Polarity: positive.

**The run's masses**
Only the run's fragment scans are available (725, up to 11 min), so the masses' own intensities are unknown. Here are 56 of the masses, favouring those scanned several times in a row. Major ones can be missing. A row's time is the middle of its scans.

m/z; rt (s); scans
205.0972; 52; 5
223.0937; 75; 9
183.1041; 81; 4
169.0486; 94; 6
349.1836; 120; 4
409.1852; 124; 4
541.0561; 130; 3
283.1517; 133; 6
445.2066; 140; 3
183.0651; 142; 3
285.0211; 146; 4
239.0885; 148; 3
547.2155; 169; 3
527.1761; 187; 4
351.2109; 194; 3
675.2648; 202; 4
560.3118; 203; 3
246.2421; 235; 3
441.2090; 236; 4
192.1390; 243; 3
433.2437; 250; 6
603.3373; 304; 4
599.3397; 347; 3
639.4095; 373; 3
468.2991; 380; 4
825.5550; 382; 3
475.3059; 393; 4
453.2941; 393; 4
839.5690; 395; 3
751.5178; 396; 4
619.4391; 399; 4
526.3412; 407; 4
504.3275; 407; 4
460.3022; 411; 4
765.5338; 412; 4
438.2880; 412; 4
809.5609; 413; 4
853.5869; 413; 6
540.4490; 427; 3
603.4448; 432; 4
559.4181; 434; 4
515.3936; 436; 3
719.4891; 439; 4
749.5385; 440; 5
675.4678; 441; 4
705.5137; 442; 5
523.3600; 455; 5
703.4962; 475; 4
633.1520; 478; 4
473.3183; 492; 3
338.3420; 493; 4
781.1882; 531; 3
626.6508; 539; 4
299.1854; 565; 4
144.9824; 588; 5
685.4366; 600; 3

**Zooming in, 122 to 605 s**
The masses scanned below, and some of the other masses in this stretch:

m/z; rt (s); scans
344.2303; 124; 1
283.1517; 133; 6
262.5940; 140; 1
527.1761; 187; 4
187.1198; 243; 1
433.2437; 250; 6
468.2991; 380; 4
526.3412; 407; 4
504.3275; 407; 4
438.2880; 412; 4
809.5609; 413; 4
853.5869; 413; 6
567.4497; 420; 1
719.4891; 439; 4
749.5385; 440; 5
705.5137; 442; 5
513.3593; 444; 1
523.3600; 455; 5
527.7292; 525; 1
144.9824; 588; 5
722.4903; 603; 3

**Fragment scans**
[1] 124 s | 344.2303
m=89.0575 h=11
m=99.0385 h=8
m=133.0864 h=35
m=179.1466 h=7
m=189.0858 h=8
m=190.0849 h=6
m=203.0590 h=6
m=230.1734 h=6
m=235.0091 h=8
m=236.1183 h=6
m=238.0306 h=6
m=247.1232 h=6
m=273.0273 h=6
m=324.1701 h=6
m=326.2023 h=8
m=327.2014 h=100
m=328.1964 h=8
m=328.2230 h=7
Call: Low-mass fragments fit 133.0864 C6H13O3+. Often a marker: 133.0864 (polyethylene glycol unit); isomers are possible. Formula: undetermined. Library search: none.

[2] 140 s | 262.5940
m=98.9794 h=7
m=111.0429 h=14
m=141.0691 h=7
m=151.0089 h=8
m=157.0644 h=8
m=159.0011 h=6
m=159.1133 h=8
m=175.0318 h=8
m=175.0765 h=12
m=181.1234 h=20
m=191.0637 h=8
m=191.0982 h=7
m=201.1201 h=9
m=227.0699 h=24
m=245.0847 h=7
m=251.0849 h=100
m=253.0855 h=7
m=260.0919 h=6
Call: Formula: undetermined. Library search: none.

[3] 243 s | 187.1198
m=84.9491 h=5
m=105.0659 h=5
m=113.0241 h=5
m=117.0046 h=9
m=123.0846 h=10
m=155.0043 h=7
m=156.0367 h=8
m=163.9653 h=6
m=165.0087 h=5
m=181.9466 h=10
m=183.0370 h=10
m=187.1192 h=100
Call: Ion formula probably C10H16N2Na+. This ion alone may not settle the call.

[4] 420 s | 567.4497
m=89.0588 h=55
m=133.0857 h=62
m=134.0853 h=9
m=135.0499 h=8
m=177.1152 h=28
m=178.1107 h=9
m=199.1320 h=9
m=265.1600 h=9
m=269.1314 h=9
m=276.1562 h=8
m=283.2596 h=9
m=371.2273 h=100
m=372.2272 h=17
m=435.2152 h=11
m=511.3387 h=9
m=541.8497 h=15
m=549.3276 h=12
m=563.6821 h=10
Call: Ion C30H63O9+, likely [M+H]+ of C30H62O9; structure open. Confidence 0.86. Likely class: Organooxygen compounds. A better scan would help confirm this.
Fragment ions: 89.0588: C4H9O2+; 133.0857: C6H13O3+; 199.1320: C11H19O3+; 371.2273: C16H35O9+

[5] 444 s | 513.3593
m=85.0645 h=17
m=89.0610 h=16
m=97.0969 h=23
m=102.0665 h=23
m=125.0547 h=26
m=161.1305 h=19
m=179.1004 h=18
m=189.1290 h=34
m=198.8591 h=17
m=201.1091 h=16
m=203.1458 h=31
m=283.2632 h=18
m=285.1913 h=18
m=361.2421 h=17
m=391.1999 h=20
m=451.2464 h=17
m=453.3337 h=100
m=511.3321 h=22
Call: Ion formula probably C32H49O5+. Some main peaks are unassigned, so the spectrum may be mixed.

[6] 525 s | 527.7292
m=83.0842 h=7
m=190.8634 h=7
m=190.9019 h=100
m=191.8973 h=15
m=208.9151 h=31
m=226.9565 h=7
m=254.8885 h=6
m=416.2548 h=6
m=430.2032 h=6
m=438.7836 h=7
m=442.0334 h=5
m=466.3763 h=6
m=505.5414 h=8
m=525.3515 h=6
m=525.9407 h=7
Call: Likely inorganic or metal-containing ion. Confidence 0.65.

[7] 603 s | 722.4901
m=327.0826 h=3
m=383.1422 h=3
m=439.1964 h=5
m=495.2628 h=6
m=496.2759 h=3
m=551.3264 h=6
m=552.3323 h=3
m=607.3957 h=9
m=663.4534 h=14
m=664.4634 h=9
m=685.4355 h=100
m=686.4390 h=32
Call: Formula: undetermined. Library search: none.

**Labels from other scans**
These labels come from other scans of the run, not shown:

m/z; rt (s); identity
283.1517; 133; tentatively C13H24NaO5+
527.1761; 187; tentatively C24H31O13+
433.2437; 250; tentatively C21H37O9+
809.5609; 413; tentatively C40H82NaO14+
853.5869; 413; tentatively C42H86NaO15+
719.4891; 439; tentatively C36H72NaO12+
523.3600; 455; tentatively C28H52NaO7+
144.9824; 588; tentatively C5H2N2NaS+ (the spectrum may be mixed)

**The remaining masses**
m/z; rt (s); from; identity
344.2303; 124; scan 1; no label
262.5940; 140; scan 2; no label
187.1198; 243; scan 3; tentatively C10H16N2Na+
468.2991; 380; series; likely an ethoxylated polymer, one of a series with steps of C2H4O
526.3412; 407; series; likely an ethoxylated polymer, one of a series with steps of C2H4O
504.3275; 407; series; likely an ethoxylated polymer, one of a series with steps of C2H4O
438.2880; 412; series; likely an ethoxylated polymer, one of a series with steps of C2H4O
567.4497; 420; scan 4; probably C30H62O9 [M+H]+
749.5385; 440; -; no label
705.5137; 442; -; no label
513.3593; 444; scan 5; tentatively C32H49O5+ (the spectrum may be mixed)
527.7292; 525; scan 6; probably an inorganic or metal-containing ion
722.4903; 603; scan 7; no label